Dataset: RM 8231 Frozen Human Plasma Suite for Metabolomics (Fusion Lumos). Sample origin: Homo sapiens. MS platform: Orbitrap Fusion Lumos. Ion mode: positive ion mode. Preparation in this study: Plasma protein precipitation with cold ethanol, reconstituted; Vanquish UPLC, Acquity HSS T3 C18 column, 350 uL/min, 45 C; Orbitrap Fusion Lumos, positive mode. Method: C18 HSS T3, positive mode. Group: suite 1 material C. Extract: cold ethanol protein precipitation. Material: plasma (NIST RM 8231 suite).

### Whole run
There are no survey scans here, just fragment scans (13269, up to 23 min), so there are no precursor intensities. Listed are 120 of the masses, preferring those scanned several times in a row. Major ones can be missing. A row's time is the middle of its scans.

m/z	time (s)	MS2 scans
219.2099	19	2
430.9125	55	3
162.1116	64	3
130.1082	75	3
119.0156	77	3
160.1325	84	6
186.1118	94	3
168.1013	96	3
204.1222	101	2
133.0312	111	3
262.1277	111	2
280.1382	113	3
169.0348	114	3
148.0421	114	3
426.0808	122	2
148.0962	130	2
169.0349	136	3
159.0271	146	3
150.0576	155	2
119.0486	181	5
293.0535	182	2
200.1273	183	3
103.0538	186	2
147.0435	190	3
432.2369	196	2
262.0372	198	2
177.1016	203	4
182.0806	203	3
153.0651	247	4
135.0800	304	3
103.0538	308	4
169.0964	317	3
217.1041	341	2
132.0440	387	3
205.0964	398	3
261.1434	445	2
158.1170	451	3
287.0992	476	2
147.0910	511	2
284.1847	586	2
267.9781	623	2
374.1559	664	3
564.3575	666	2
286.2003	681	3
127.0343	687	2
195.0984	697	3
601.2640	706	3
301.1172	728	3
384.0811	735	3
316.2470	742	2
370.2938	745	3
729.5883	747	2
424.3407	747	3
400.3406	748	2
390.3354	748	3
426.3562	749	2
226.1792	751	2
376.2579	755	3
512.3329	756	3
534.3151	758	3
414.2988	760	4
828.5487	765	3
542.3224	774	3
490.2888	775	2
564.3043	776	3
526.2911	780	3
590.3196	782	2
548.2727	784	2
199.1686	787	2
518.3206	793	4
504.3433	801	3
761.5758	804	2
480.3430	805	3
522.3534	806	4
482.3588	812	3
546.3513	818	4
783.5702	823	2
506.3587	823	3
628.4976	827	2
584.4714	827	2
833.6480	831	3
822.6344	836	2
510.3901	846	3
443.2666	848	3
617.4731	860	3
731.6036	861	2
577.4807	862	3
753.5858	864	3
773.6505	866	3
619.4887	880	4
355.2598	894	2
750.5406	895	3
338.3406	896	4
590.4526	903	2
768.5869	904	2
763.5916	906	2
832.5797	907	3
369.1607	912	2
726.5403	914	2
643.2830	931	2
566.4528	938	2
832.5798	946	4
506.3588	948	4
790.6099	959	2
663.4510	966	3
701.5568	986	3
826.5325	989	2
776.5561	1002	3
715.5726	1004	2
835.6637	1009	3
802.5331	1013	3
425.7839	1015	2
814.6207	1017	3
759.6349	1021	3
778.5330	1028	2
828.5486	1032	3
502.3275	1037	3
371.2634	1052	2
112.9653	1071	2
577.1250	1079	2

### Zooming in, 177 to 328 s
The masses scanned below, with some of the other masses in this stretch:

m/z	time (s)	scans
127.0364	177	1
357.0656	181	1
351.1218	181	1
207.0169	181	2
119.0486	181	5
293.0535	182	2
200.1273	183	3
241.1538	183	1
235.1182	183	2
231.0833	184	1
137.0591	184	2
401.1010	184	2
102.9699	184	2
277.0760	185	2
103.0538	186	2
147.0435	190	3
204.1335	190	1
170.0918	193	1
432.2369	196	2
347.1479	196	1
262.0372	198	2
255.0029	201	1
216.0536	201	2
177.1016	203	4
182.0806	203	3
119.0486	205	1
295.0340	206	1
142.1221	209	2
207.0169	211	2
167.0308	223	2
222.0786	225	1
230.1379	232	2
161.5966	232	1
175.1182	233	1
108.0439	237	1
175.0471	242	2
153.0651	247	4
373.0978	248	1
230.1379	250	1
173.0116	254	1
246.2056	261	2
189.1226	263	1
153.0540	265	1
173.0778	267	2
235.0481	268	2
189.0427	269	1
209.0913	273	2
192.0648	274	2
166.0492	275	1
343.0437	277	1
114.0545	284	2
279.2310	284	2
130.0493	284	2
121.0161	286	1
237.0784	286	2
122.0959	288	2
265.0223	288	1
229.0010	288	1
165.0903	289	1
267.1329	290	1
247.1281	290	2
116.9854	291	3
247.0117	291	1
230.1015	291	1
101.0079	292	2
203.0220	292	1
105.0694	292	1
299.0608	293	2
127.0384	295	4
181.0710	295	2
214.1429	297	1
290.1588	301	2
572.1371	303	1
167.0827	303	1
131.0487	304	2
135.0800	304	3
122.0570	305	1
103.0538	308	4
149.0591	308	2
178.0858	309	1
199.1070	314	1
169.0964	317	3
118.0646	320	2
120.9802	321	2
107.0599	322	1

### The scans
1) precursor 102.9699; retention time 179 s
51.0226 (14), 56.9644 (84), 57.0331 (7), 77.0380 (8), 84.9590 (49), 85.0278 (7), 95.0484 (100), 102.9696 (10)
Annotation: Likely calcium adduct ion: CaCH3O3+. Confidence 0.91.

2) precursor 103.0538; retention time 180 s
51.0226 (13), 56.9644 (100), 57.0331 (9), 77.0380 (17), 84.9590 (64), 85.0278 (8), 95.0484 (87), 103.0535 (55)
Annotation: Composition C8H7+; not identified further. May be an in-source fragment. Some main peaks are unassigned, so the spectrum may be mixed.

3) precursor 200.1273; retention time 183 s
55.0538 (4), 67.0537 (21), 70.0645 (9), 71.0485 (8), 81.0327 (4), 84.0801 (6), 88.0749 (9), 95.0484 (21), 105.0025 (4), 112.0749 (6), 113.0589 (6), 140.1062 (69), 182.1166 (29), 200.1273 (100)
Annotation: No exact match. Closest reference: 1-(morpholin-4-yl)cyclobutane-1-carboxylic acid, O=C(O)C1(N2CCOCC2)CCC1 ([M+H]+ 186.1125), shifted by +14.0157 (+CH2). That gives C10H17NO3 ([M+H]+). The link is tentative.
Peak formulas, by exact mass:
- 55.0538 C4H7+
- 67.0537 C5H7+
- 70.0645 C4H8N+
- 71.0485 C4H7O+
- 81.0327 C5H5O+
- 84.0801 C5H10N+
- 88.0749 C4H10NO+
- 95.0484 C6H7O+
- 112.0749 C6H10NO+ loss of C4H8O2
- 113.0589 C6H9O2+ loss of C4H9NO
- 140.1062 C8H14NO+ loss of C2H4O2
- 182.1166 C10H16NO2+ loss of H2O
- 200.1273 C10H18NO3+ precursor

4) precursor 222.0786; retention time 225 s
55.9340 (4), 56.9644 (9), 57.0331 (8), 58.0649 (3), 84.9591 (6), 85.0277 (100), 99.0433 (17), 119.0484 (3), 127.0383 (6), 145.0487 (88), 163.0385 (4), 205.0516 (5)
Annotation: Composition C8H16NO4S+; not identified further. Confidence 0.97.
Peak formulas, by exact mass:
- 57.0331 C3H5O+
- 85.0277 C4H5O2+
- 99.0433 C5H7O2+
- 127.0383 C6H7O3+
- 145.0487 C6H9O4+ loss of C2H7NS
- 205.0516 C8H13O4S+ loss of NH3

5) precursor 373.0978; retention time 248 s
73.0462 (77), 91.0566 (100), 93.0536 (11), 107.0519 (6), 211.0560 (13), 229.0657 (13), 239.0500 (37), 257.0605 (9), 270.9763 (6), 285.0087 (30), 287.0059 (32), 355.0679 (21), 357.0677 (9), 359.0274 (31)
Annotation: Likely siloxane background ion. This scan alone may not settle the call. Confidence 0.93.

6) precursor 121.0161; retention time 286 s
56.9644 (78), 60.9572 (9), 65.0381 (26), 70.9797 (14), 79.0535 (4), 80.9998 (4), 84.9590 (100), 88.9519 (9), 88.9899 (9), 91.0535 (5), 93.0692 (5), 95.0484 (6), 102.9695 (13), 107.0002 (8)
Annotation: Likely calcium adduct ion: CaC2H9O3+. Confidence 0.84.

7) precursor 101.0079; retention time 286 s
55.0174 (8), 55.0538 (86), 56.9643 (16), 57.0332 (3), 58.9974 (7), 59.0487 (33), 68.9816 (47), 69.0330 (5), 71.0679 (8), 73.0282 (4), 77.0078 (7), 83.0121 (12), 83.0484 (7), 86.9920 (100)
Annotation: Likely magnesium adduct ion: MgC2H5O3+. This scan alone may not settle the call. Confidence 0.95.

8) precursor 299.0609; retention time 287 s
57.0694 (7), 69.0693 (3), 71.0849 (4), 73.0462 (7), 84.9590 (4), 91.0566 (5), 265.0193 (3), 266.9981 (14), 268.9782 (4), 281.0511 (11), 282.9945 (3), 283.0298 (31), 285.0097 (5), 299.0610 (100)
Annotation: Small ions: 71.0849 C5H11+, 69.0693 C5H9+, 57.0694 C4H9+.

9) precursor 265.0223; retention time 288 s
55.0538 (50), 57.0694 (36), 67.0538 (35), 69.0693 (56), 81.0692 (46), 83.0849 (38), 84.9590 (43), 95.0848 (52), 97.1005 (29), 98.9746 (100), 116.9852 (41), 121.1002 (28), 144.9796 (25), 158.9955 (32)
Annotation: Likely calcium adduct ion: CaC7H13O8+. This scan alone may not settle the call. Confidence 0.82.

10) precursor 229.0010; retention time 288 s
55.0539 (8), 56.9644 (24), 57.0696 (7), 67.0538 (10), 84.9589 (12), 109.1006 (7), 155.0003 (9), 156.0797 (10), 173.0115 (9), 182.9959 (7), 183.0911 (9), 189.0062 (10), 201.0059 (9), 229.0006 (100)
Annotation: Neutral losses: CO to 201.0059, CH2O2 to 182.9959, C2H2O3 to 155.0003.

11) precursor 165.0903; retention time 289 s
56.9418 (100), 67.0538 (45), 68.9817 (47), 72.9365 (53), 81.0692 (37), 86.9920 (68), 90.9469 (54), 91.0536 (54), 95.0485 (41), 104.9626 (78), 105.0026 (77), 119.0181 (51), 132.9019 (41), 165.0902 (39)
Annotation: Best ion formula, uncertain: C10H13O2+. This scan alone may not settle the call. Some main peaks are unassigned, so the spectrum may be mixed.

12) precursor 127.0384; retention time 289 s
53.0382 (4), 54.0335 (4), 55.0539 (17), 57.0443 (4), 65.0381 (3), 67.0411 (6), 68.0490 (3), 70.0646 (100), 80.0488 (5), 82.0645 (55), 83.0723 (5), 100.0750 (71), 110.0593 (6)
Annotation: Small ions: 55.0539 C4H7+.

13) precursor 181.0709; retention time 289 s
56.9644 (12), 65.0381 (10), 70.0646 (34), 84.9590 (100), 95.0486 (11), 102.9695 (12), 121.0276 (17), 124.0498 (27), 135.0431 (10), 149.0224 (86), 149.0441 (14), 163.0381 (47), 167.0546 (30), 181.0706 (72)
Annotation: Best ion formula, uncertain: C7H9N4O2+. This scan alone may not settle the call.

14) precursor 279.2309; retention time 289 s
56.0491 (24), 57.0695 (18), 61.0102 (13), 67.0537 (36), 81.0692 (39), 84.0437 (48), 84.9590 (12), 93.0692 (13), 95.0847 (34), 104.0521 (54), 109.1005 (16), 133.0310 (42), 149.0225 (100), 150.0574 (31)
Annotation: Composition C18H31O2+; not identified further. This scan alone may not settle the call. Some main peaks are unassigned, so the spectrum may be mixed.

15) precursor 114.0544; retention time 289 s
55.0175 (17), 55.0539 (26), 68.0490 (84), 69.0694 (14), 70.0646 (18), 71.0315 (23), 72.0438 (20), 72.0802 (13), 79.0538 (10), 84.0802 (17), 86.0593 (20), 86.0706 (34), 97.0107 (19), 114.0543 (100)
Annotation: Likely formula C5H7NO2 ([M+H]+, ion C5H8NO2+). Confidence 0.87.
Peak formulas, by exact mass:
- 55.0175 C3H3O+ loss of C2H5NO
- 55.0539 C4H7+ loss of CHNO2
- 68.0490 C4H6N+ loss of CH2O2
- 70.0646 C4H8N+ loss of CO2
- 72.0438 C3H6NO+ loss of C2H2O
- 86.0593 C4H8NO+ loss of CO
- 114.0543 C5H8NO2+ precursor

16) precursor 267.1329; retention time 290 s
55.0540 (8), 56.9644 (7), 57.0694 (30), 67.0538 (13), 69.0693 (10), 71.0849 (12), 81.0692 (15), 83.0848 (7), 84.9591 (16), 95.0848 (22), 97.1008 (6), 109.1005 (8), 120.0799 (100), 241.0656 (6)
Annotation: Best ion formula, uncertain: C13H19N2O4+. Confidence 0.54.
Peak formulas, by exact mass:
- 55.0540 C4H7+
- 57.0694 C4H9+
- 67.0538 C5H7+
- 69.0693 C5H9+
- 71.0849 C5H11+
- 81.0692 C6H9+
- 83.0848 C6H11+
- 95.0848 C7H11+
- 97.1008 C7H13+
- 109.1005 C8H13+
- 120.0799 C8H10N+

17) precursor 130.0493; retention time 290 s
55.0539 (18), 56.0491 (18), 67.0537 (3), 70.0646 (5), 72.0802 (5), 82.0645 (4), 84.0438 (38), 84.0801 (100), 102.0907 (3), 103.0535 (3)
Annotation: Likely formula C5H7NO3 ([M+H]+, ion C5H8NO3+). Some main peaks are unassigned, so the spectrum may be mixed.

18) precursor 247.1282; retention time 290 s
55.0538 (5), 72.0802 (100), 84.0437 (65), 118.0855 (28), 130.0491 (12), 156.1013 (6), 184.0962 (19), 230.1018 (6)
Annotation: [M+H]+ of C10H18N2O5, probably gamma-glutamylvaline, CC(C)C(NC(=O)CCC(N)C(=O)O)C(=O)O. Confidence 0.71.
Candidates for C10H18N2O5 [M+H]+, with the chance of each:
- 71% gamma-glutamylvaline, CC(C)C(NC(=O)CCC(N)C(=O)O)C(=O)O
- 4% 2-amino-5-[[(1S)-1-carboxybutyl]amino]-5-oxopentanoic acid, CCCC(NC(=O)CCC(N)C(=O)O)C(=O)O
- 25% other
Peak formulas, by exact mass:
- 55.0538 C4H7+
- 72.0802 C4H10N+ valine immonium
- 84.0437 C4H6NO+
- 118.0855 C5H12NO2+
- 130.0491 C5H8NO3+
- 156.1013 C8H14NO2+ loss of C2H5NO3
- 184.0962 C9H14NO3+ loss of CH5NO2

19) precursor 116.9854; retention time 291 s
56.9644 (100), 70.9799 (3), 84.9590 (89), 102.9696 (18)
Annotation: Likely inorganic or metal-containing ion. Confidence 0.80.

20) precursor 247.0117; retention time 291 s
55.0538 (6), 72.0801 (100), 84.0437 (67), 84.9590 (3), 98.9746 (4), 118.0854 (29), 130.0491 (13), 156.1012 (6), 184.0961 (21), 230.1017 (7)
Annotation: Small ions: 130.0491 C5H8NO3+, 84.0437 C4H6NO+, 55.0538 C4H7+.

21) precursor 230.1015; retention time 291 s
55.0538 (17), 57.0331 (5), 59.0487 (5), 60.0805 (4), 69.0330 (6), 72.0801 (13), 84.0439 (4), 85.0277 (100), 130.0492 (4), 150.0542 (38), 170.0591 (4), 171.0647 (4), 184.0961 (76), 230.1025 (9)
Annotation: Tentatively CC(C)C(NC(=O)C1=COCCO1)C(=O)O (C10H15NO5, [M+H]+). Confidence 0.53.
Candidates for C10H15NO5 [M+H]+, with the chance of each:
- 53% CC(C)C(NC(=O)C1=COCCO1)C(=O)O
- 3% CC(C)C(NC(=O)C1CCC(=O)O1)C(=O)O (in silico)
- 44% other
Peak formulas, by exact mass:
- 55.0538 C4H7+
- 57.0331 C3H5O+
- 59.0487 C3H7O+
- 69.0330 C4H5O+
- 72.0801 C4H10N+
- 85.0277 C4H5O2+
- 130.0492 C5H8NO3+
- 150.0542 C8H8NO2+
- 171.0647 C8H11O4+ loss of C2H5NO
- 184.0961 C9H14NO3+ loss of CH2O2
- 230.1025 C10H16NO5+ precursor

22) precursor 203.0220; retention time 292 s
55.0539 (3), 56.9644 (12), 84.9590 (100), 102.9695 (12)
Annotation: Likely calcium adduct ion: CaC6H11O5+. Confidence 0.57.

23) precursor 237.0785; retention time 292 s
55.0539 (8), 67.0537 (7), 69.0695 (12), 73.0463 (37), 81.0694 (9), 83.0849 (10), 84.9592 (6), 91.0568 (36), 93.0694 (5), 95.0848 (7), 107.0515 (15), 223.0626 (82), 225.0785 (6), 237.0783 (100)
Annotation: Likely siloxane background ion. Confidence 0.95.

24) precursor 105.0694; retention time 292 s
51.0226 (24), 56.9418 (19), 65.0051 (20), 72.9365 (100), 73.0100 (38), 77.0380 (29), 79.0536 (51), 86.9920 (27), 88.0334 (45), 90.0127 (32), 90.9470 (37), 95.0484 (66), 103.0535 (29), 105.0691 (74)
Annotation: Best ion formula, uncertain: C8H9+. Some main peaks are unassigned, so the spectrum may be mixed.

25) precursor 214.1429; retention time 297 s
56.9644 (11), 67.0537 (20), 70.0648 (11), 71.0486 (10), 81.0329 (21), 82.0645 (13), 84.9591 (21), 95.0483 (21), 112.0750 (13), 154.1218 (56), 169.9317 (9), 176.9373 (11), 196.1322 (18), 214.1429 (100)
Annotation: Composition C11H20NO3+; not identified further. Confidence 0.97.
Peak formulas, by exact mass:
- 67.0537 C5H7+
- 70.0648 C4H8N+
- 71.0486 C4H7O+
- 81.0329 C5H5O+
- 82.0645 C5H8N+
- 95.0483 C6H7O+
- 112.0750 C6H10NO+
- 154.1218 C9H16NO+ loss of C2H4O2
- 196.1322 C11H18NO2+ loss of H2O
- 214.1429 C11H20NO3+ precursor

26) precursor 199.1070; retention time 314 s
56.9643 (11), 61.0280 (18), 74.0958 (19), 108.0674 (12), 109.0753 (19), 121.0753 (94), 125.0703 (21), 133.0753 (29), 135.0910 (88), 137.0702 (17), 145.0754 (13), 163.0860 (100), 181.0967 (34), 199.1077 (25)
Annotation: Likely formula C9H14N2O3 ([M+H]+, ion C9H15N2O3+). Confidence 0.84.
Candidates for C9H14N2O3 [M+H]+, with the chance of each:
- 27% 2-Methyl-3-(2',3',4'-trihydroxybutyl)pyrazine, Cc1nccnc1CC(O)C(O)CO
- 12% 4-(6-methylpyrazin-2-yl)butane-1,2,3-triol, Cc1cncc(CC(O)C(O)CO)n1
- 61% other
Peak formulas, by exact mass:
- 61.0280 C2H5O2+
- 74.0958 C4H12N+
- 108.0674 C6H8N2+•
- 109.0753 C6H9N2+ loss of C3H6O3
- 121.0753 C7H9N2+ loss of C2H6O3
- 125.0703 C6H9N2O+ loss of C3H6O2
- 133.0753 C8H9N2+
- 135.0910 C8H11N2+ loss of CH2O2 + H2O
- 137.0702 C7H9N2O+ loss of C2H6O2
- 145.0754 C9H9N2+ loss of 3 H2O
- 163.0860 C9H11N2O+ loss of 2 H2O
- 181.0967 C9H13N2O2+ loss of H2O
- 199.1077 C9H15N2O3+ precursor

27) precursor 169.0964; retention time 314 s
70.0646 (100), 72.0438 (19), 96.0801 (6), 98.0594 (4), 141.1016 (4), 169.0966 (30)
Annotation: Composition C8H13N2O2+; not identified further. Confidence 1.00.
Peak formulas, by exact mass:
- 70.0646 C4H8N+ loss of C4H5NO2
- 72.0438 C3H6NO+ loss of C5H7NO
- 96.0801 C6H10N+ loss of C2H3NO2
- 169.0966 C8H13N2O2+ precursor

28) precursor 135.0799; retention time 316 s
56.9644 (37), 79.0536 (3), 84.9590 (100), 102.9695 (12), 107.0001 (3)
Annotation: Composition C9H11O+; not identified further. This scan alone may not settle the call. Some main peaks are unassigned, so the spectrum may be mixed.

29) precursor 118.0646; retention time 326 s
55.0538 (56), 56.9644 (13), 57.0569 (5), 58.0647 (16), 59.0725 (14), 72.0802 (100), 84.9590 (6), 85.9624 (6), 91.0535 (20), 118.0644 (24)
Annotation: Best ion formula, uncertain: C8H8N+.

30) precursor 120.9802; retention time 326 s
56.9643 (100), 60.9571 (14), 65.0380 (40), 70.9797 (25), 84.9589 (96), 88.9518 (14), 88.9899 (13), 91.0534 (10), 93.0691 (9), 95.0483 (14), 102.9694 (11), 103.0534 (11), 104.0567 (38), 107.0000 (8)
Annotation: Likely calcium adduct ion: CaCH5O4+. Confidence 0.69.

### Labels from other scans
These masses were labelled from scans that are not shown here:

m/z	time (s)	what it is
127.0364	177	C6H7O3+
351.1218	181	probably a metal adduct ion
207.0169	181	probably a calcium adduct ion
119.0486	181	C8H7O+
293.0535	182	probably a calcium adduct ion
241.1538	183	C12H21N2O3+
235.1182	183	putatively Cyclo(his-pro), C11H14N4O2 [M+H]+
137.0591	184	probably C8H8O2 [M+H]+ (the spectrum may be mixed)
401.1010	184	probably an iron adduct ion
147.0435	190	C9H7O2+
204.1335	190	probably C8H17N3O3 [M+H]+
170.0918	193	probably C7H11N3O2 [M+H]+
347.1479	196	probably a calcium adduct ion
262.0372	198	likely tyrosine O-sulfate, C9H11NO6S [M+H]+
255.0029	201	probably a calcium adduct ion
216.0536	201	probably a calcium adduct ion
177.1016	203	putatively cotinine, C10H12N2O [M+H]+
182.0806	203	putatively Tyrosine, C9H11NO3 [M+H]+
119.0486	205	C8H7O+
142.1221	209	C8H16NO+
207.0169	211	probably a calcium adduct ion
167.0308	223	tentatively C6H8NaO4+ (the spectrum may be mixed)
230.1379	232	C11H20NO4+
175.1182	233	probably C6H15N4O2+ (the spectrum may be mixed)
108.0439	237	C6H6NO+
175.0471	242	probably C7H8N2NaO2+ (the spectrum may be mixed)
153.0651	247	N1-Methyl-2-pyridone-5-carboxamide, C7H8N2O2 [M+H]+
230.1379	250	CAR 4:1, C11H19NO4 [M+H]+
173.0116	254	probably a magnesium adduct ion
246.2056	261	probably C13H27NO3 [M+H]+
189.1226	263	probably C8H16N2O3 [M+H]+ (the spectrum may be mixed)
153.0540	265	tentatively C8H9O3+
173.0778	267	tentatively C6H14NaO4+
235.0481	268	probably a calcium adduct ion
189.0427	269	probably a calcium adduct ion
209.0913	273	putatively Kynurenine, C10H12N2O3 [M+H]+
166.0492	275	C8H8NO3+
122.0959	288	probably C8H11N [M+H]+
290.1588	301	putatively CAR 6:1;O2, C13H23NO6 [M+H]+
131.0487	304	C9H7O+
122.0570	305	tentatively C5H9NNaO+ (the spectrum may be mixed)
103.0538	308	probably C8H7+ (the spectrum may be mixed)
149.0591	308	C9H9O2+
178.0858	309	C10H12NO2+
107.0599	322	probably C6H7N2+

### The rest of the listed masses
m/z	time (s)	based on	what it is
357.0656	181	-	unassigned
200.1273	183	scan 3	probably C10H17NO3 [M+H]+
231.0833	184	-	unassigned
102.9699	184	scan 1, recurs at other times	probably a calcium adduct ion (perhaps background, or a peak's tail)
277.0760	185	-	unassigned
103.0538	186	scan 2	probably C8H7+ (the spectrum may be mixed)
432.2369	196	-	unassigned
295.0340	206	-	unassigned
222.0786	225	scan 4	C8H16NO4S+
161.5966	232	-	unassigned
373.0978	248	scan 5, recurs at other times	probably a siloxane background ion (perhaps background, or a peak's tail)
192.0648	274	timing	probably [M+H-NH3]+ of the molecule that gives 209.0913 (putatively Kynurenine)
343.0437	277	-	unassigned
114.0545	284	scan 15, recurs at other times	probably C5H7NO2 [M+H]+ (perhaps background, or a peak's tail)
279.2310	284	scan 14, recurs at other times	probably C18H31O2+ (the spectrum may be mixed) (perhaps background, or a peak's tail)
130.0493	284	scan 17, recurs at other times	probably C5H7NO3 [M+H]+ (the spectrum may be mixed) (perhaps background, or a peak's tail)
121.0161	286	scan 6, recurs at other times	probably a calcium adduct ion (perhaps background, or a peak's tail)
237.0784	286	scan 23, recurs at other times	probably a siloxane background ion (perhaps background, or a peak's tail)
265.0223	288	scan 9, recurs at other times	probably a calcium adduct ion (perhaps background, or a peak's tail)
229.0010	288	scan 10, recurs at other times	unassigned (perhaps background, or a peak's tail)
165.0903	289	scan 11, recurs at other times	tentatively C10H13O2+ (the spectrum may be mixed) (perhaps background, or a peak's tail)
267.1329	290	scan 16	tentatively C13H19N2O4+
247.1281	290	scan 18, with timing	likely gamma-glutamylvaline, C10H18N2O5 [M+H]+, though it may just be [M+NH4]+ of the molecule that gives 230.1015 (tentatively CC(C)C(NC(=O)C1=COCCO1)C(=O)O)
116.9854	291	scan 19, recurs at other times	probably an inorganic or metal-containing ion (perhaps background, or a peak's tail)
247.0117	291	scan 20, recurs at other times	unassigned (perhaps background, or a peak's tail)
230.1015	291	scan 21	tentatively CC(C)C(NC(=O)C1=COCCO1)C(=O)O, C10H15NO5 [M+H]+
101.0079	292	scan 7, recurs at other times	probably a magnesium adduct ion (perhaps background, or a peak's tail)
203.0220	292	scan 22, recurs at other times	probably a calcium adduct ion (perhaps background, or a peak's tail)
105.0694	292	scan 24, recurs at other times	tentatively C8H9+ (the spectrum may be mixed) (perhaps background, or a peak's tail)
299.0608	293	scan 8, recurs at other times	unassigned (perhaps background, or a peak's tail)
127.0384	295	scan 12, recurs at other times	unassigned (perhaps background, or a peak's tail)
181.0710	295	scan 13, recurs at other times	tentatively C7H9N4O2+ (perhaps background, or a peak's tail)
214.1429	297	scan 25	C11H20NO3+
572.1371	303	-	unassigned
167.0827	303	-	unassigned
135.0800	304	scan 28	probably C9H11O+ (the spectrum may be mixed)
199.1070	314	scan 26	probably C9H14N2O3 [M+H]+
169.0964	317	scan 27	C8H13N2O2+
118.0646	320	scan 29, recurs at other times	tentatively C8H8N+ (perhaps background, or a peak's tail)
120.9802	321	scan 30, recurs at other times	probably a calcium adduct ion (perhaps background, or a peak's tail)

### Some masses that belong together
- At 273 s, 2 masses probably come from one molecule, putatively Kynurenine (C10H12N2O3): 209.0913 [M+H]+ and 192.0648 [M+H-NH3]+.